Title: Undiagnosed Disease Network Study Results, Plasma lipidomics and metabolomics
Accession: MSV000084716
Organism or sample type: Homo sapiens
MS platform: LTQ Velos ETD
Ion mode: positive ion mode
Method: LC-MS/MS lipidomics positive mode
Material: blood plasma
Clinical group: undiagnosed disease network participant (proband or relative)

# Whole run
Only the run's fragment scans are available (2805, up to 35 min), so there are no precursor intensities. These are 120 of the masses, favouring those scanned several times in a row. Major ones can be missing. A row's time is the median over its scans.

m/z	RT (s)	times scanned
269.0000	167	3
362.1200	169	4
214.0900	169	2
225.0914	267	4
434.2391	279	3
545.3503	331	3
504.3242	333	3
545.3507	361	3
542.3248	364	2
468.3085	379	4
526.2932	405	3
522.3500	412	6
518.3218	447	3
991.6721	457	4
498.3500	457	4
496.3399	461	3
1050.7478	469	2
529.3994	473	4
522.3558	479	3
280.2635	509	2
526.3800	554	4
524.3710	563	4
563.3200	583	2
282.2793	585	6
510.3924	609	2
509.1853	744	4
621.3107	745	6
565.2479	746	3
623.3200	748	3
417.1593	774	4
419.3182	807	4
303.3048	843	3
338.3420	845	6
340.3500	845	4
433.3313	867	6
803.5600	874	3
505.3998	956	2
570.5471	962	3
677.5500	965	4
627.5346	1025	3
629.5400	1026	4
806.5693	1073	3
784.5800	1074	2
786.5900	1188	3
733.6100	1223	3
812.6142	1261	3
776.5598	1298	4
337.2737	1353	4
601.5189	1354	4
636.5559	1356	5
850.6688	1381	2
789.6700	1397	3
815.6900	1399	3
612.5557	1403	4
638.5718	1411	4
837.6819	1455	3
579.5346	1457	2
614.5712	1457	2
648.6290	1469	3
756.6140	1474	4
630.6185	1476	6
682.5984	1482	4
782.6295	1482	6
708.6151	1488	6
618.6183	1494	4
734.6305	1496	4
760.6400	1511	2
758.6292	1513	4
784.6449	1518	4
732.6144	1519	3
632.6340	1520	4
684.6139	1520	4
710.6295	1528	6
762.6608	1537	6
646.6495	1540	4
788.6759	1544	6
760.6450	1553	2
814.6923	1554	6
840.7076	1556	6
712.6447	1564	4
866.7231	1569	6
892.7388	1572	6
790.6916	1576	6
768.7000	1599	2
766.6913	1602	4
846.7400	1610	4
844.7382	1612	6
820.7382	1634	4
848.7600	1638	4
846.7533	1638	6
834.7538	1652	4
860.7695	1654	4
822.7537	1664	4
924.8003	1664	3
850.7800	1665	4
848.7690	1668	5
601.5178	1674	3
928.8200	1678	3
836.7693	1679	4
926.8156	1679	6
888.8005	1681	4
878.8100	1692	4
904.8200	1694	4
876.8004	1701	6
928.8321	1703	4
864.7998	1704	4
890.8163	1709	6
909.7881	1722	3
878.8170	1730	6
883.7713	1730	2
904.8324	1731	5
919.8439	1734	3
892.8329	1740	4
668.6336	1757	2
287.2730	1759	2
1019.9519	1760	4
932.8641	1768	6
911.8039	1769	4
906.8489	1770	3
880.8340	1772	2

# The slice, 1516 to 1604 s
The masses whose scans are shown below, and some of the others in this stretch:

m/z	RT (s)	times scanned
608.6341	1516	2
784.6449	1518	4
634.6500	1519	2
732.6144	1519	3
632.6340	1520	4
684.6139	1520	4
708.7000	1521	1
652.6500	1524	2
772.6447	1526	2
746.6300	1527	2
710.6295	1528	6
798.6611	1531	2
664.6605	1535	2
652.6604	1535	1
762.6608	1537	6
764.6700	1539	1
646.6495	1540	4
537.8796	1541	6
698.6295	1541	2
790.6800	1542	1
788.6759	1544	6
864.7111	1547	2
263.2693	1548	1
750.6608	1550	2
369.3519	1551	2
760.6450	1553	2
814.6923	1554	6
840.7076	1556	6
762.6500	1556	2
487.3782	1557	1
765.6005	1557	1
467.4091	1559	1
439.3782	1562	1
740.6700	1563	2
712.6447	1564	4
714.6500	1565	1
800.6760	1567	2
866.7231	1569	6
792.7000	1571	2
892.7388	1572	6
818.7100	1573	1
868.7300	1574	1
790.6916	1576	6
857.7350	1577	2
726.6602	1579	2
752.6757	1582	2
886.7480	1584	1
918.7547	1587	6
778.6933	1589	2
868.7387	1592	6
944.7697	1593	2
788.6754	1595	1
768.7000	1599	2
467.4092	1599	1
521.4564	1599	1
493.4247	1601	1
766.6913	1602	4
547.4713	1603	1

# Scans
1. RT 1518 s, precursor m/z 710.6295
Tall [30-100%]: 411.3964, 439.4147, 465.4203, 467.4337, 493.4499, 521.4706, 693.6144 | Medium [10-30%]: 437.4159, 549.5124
Ion formula C43H84NO6+; adduct and structure open. This scan alone may not settle the call.

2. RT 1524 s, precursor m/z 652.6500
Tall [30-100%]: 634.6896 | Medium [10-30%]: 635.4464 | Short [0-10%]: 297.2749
Tentative composition C42H84NO3+. What was isolated is the M+2 isotope of that ion.

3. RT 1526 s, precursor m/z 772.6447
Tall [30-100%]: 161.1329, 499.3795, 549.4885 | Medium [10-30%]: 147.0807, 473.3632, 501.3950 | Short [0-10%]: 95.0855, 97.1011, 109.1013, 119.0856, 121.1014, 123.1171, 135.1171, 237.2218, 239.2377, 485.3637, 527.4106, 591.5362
Tentative composition C48H86NO6+.
Fragment ions:
- m/z 95.0855 C7H11+
- m/z 109.1013 C8H13+
- m/z 147.0807 C10H11O+
- m/z 161.1329 C12H17+
- m/z 237.2218 C16H29O+
- m/z 239.2377 C16H31O+
- m/z 473.3632 C30H49O4+
- m/z 485.3637 C31H49O4+
- m/z 499.3795 C32H51O4+
- m/z 501.3950 C32H53O4+
- m/z 527.4106 C34H55O4+
- m/z 549.4885 C35H65O4+
- m/z 591.5362 C38H71O4+

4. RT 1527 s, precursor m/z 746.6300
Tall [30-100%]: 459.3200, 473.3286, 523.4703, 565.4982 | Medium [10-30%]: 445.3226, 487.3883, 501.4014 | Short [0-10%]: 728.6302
Ion formula C46H84NO6+; adduct and structure open. This scan alone may not settle the call. Much of the strong signal is not assigned to this ion.

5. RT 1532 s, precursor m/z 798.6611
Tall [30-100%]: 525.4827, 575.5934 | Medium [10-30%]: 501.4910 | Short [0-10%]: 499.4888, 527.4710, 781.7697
Ion formula C50H88NO6+; adduct and structure open. This scan alone may not settle the call.

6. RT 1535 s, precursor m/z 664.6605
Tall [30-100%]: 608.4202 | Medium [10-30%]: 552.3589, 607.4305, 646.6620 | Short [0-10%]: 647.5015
Ion formula C43H86NO3+; adduct and structure open. This scan alone may not settle the call. Much of the strong signal is not assigned to this ion.

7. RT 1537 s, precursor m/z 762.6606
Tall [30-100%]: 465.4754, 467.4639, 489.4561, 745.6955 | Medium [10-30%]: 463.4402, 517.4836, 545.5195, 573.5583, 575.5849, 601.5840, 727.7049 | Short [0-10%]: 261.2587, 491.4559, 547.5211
Ion formula C47H88NO6+; adduct and structure open. This scan alone may not settle the call.

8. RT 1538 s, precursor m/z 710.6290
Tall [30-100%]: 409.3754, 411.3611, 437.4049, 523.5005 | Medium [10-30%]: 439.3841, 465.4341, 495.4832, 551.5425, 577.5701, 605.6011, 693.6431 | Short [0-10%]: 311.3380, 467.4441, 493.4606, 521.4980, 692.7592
Ion formula C43H84NO6+; adduct and structure open. This scan alone may not settle the call.

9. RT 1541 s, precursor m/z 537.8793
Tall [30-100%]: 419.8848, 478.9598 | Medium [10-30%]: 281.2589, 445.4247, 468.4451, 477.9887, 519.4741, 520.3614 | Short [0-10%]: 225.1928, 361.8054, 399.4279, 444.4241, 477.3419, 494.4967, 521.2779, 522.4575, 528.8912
Reads as inorganic or metal-containing ion. This scan alone may not settle the call. (p = 0.78)

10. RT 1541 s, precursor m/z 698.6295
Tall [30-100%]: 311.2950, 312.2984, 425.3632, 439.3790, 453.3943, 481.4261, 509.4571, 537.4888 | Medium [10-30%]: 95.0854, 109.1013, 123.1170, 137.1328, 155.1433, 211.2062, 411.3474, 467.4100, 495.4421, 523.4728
Lipid: TG 39:0 (C42H80O6, [M+NH4]+).
Fragment ions:
- m/z 95.0854 C7H11+
- m/z 109.1013 C8H13+
- m/z 123.1170 C9H15+
- m/z 137.1328 C10H17+
- m/z 155.1433 C10H19O+
- m/z 211.2062 C14H27O+
- m/z 311.2950 C20H39O2+
- m/z 411.3474 C25H47O4+
- m/z 425.3632 C26H49O4+
- m/z 439.3790 C27H51O4+
- m/z 453.3943 C28H53O4+
- m/z 467.4100 C29H55O4+
- m/z 481.4261 C30H57O4+
- m/z 495.4421 C31H59O4+
- m/z 509.4571 C32H61O4+
- m/z 523.4728 C33H63O4+
- m/z 537.4888 C34H65O4+

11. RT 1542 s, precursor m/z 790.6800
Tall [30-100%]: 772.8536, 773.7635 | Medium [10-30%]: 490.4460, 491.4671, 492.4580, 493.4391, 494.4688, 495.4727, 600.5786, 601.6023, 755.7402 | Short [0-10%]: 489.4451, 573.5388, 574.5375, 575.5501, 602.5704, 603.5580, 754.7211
Tentative composition C49H90NO6+. What was isolated is the M+2 isotope of that ion.

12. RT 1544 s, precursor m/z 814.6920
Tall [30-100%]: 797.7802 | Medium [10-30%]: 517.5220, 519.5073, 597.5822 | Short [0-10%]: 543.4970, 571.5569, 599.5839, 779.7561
Ion formula C51H92NO6+; adduct and structure open. This scan alone may not settle the call. Much of the strong signal is not assigned to this ion.

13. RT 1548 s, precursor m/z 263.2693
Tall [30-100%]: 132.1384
Tentative composition C14H35N2O2+. (p = 0.74).
Fragment ions:
- m/z 132.1384 C7H18NO+

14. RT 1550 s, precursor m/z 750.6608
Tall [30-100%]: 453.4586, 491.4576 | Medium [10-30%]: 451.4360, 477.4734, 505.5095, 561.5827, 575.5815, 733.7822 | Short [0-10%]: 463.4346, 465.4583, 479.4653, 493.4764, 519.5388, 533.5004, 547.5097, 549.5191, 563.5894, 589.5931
Tentative composition C46H88NO6+. This scan alone may not settle the call.

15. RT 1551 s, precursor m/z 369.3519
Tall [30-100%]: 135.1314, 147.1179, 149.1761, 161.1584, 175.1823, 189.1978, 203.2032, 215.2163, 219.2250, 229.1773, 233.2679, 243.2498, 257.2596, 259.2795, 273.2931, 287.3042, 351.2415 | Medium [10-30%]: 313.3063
Tentative composition C27H45+. This scan alone may not settle the call. Much of the strong signal is not assigned to this ion.

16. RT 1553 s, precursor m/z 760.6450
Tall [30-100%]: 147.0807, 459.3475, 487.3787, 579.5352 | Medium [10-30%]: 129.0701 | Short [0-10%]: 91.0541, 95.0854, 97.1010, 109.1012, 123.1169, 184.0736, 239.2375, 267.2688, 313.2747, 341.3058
Likely formula C47H82O6 ([M+NH4]+, ion C47H86NO6+). (p = 0.99). Likely class: Glycerolipids.
Chance of each structure for C47H82O6 [M+NH4]+:
- CCCCCCCCCCCCCCCCCC(=O)OCC(COC(=O)CCCc1ccccc1)OC(=O)CCCCCCCCCCCCCCC (in silico) (0.09)
- CCCCCCCCCCCCCCCCCC(=O)OCC(COC(=O)CCCCCCCCCCCCCCC)OC(=O)CCCc1ccccc1 (in silico) (0.06)
- CCCCCCCCCCCCCCCCCC(=O)OC(COC(=O)CCCCCCCCCCCCCCC)COC(=O)CCCc1ccccc1 (in silico) (0.04)
- something else (0.81)
Fragment ions:
- m/z 91.0541 C7H7+
- m/z 95.0854 C7H11+
- m/z 109.1012 C8H13+
- m/z 123.1169 C9H15+
- m/z 129.0701 C10H9+
- m/z 147.0807 C10H11O+
- m/z 239.2375 C16H31O+
- m/z 267.2688 C18H35O+
- m/z 459.3475 C29H47O4+
- m/z 487.3787 C31H51O4+
- m/z 579.5352 C37H71O4+

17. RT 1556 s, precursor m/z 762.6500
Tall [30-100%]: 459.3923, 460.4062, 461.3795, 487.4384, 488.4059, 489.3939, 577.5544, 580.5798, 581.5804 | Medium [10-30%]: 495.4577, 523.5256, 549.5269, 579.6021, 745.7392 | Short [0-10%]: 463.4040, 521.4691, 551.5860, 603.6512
Tentative composition C47H86NO6+. What was isolated is the M+2 isotope of that ion. (p = 0.73)

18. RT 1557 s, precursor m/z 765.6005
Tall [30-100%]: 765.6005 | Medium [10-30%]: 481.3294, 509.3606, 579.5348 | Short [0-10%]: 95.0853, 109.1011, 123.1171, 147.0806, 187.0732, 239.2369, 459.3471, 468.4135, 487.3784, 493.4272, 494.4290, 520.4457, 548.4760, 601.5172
Comes out with scan 16, and the two masses fit one molecule, C47H82O6, as [M+NH4]+ there and [M+Na]+ here. The ion is then C47H82NaO6+.
Chance of each structure for C47H82O6 [M+Na]+:
- CCCCCCCCCCCCCCCCCC(=O)OCC(COC(=O)CCCCCCCCCCCCCCC)OC(=O)CCCc1ccccc1 (in silico) (0.05)
- CCCCCCCCCCCCCCCCCC(=O)OCC(COC(=O)CCCc1ccccc1)OC(=O)CCCCCCCCCCCCCCC (in silico) (0.03)
- CCCCCCCCCCCCCCCCCC(=O)OC(COC(=O)CCCCCCCCCCCCCCC)COC(=O)CCCc1ccccc1 (in silico) (0.03)
- something else (0.89)
Fragment ions:
- m/z 95.0853 C7H11+
- m/z 109.1011 C8H13+
- m/z 123.1171 C9H15+
- m/z 147.0806 C10H11O+
- m/z 187.0732 C10H12NaO2+
- m/z 239.2369 C16H31O+
- m/z 459.3471 C29H47O4+
- m/z 481.3294 C29H46NaO4+
- m/z 487.3784 C31H51O4+
- m/z 493.4272 C31H57O4+
- m/z 509.3606 C31H50NaO4+
- m/z 765.6005 precursor

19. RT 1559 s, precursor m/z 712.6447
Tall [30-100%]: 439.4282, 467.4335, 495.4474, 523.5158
Tentative composition C43H86NO6+.

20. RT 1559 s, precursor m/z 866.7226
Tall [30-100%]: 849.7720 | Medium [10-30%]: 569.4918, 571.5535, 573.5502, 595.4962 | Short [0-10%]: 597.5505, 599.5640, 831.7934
Tentative composition C55H96NO6+. Much of the strong signal is not assigned to this ion.

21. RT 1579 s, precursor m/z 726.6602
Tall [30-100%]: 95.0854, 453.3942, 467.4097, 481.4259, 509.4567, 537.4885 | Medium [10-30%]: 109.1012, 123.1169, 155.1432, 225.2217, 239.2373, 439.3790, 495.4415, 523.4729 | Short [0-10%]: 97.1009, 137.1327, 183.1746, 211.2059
Lipid: TG 41:0 (C44H84O6, [M+NH4]+). Sum composition; the individual chains are not resolved.
Fragment ions:
- m/z 95.0854 C7H11+
- m/z 97.1009 C7H13+
- m/z 109.1012 C8H13+
- m/z 123.1169 C9H15+
- m/z 137.1327 C10H17+
- m/z 155.1432 C10H19O+
- m/z 183.1746 C12H23O+
- m/z 211.2059 C14H27O+
- m/z 225.2217 C15H29O+
- m/z 239.2373 C16H31O+
- m/z 439.3790 C27H51O4+
- m/z 453.3942 C28H53O4+
- m/z 467.4097 C29H55O4+
- m/z 481.4259 C30H57O4+
- m/z 495.4415 C31H59O4+
- m/z 509.4567 C32H61O4+
- m/z 523.4729 C33H63O4+
- m/z 537.4885 C34H65O4+

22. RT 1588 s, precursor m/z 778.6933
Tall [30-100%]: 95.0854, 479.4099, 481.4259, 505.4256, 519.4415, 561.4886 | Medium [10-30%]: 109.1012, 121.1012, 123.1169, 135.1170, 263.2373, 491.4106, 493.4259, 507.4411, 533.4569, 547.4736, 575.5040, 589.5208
Lipid: TG 45:2 (C48H88O6, [M+NH4]+).
Fragment ions:
- m/z 95.0854 C7H11+
- m/z 109.1012 C8H13+
- m/z 121.1012 C9H13+
- m/z 123.1169 C9H15+
- m/z 135.1170 C10H15+
- m/z 263.2373 C18H31O+
- m/z 479.4099 C30H55O4+
- m/z 481.4259 C30H57O4+
- m/z 491.4106 C31H55O4+
- m/z 493.4259 C31H57O4+
- m/z 505.4256 C32H57O4+
- m/z 507.4411 C32H59O4+
- m/z 519.4415 C33H59O4+
- m/z 533.4569 C34H61O4+
- m/z 547.4736 C35H63O4+
- m/z 561.4886 C36H65O4+
- m/z 575.5040 C37H67O4+
- m/z 589.5208 C38H69O4+

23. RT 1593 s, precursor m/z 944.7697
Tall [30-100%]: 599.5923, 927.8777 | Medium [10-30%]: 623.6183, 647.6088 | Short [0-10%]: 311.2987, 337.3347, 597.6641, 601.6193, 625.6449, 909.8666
Tentative composition C61H102NO6+. This scan alone may not settle the call.

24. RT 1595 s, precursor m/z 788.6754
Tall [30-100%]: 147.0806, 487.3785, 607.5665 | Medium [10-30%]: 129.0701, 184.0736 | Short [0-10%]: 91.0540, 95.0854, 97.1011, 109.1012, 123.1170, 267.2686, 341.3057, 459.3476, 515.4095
Likely formula C49H86O6 ([M+NH4]+, ion C49H90NO6+). (p = 0.98). Likely class: Glycerolipids.
Chance of each structure for C49H86O6 [M+NH4]+:
- CCCCCCCCCCCCCCCCCC(=O)OCC(COC(=O)CCCc1ccccc1)OC(=O)CCCCCCCCCCCCCCCCC (in silico) (0.16)
- CCCCCCCCCCCCCCCCCC(=O)OCC(COC(=O)CCCCCCCCCCCCCCCCC)OC(=O)CCCc1ccccc1 (in silico) (0.03)
- something else (0.81)
Fragment ions:
- m/z 91.0540 C7H7+
- m/z 95.0854 C7H11+
- m/z 97.1011 C7H13+
- m/z 109.1012 C8H13+
- m/z 123.1170 C9H15+
- m/z 129.0701 C10H9+
- m/z 147.0806 C10H11O+
- m/z 267.2686 C18H35O+
- m/z 341.3057 C21H41O3+
- m/z 459.3476 C29H47O4+
- m/z 487.3785 C31H51O4+
- m/z 515.4095 C33H55O4+
- m/z 607.5665 C39H75O4+

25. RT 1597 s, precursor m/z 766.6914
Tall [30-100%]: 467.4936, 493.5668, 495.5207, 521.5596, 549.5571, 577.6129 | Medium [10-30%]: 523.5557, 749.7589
Tentative composition C47H92NO6+. This scan alone may not settle the call.

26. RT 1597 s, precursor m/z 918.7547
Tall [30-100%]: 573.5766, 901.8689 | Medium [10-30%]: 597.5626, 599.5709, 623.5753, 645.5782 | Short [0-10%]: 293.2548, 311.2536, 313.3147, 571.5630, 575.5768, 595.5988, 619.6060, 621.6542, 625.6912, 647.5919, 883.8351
Tentative composition C59H100NO6+.

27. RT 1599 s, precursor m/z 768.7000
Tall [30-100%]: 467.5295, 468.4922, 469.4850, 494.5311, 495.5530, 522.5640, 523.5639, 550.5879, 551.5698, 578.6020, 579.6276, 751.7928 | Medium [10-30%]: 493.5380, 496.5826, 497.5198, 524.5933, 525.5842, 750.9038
Tentative composition C47H92NO6+. What was isolated is the M+2 isotope of that ion.

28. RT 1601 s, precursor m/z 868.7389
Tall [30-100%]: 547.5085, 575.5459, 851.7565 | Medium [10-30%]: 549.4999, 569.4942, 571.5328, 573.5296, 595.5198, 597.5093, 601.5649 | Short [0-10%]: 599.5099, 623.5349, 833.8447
Tentative composition C55H98NO6+.

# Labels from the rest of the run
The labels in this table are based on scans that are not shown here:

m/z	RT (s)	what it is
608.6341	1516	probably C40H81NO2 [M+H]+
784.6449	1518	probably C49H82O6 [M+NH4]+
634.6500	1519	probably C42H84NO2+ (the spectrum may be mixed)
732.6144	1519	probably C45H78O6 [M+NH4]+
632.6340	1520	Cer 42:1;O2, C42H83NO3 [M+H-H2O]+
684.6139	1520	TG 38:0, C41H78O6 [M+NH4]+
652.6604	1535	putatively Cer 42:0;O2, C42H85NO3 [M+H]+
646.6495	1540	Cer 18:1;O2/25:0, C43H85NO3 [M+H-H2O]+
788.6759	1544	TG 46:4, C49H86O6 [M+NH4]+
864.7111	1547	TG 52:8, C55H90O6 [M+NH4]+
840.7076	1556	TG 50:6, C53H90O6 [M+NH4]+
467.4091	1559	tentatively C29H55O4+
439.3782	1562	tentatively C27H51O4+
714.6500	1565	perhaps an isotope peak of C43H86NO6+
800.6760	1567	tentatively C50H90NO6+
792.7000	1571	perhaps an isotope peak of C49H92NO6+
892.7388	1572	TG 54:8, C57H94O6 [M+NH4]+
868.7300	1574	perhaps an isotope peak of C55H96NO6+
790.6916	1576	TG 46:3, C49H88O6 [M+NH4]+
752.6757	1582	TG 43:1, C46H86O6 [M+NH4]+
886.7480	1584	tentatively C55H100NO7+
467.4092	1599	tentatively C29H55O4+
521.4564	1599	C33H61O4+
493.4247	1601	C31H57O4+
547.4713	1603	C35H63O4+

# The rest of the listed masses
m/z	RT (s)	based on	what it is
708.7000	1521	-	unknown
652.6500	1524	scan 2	perhaps an isotope peak of C42H84NO3+
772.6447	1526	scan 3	tentatively C48H86NO6+
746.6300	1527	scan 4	probably C46H84NO6+ (the spectrum may be mixed)
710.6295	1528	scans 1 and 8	probably C43H84NO6+
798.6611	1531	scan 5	probably C50H88NO6+
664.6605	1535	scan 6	probably C43H86NO3+ (the spectrum may be mixed)
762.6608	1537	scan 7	probably C47H88NO6+
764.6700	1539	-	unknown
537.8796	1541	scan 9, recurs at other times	probably an inorganic or metal-containing ion (perhaps background, or a peak's tail)
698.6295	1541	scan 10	TG 39:0, C42H80O6 [M+NH4]+
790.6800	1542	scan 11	perhaps an isotope peak of C49H90NO6+
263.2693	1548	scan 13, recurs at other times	tentatively C14H35N2O2+ (perhaps background, or a peak's tail)
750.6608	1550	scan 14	tentatively C46H88NO6+
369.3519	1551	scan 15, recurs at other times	tentatively C27H45+ (the spectrum may be mixed) (perhaps background, or a peak's tail)
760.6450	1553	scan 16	probably C47H82O6 [M+NH4]+
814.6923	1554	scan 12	probably C51H92NO6+ (the spectrum may be mixed)
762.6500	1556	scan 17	perhaps an isotope peak of C47H86NO6+
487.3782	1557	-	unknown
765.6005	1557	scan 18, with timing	probably [M+Na]+ of the molecule that gives 760.6450 (C47H82O6)
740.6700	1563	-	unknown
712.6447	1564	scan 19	tentatively C43H86NO6+
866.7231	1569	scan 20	tentatively C55H96NO6+ (the spectrum may be mixed)
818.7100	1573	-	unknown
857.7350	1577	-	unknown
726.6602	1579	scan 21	TG 41:0, C44H84O6 [M+NH4]+
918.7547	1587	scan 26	tentatively C59H100NO6+
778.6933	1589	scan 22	TG 45:2, C48H88O6 [M+NH4]+
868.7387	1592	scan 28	tentatively C55H98NO6+
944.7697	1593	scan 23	tentatively C61H102NO6+
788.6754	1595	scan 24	probably C49H86O6 [M+NH4]+
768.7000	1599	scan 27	perhaps an isotope peak of C47H92NO6+
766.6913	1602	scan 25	tentatively C47H92NO6+

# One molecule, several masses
- At 1553 s, 2 masses probably come from one molecule, C47H82O6: 760.6450 [M+NH4]+ and 765.6005 [M+Na]+.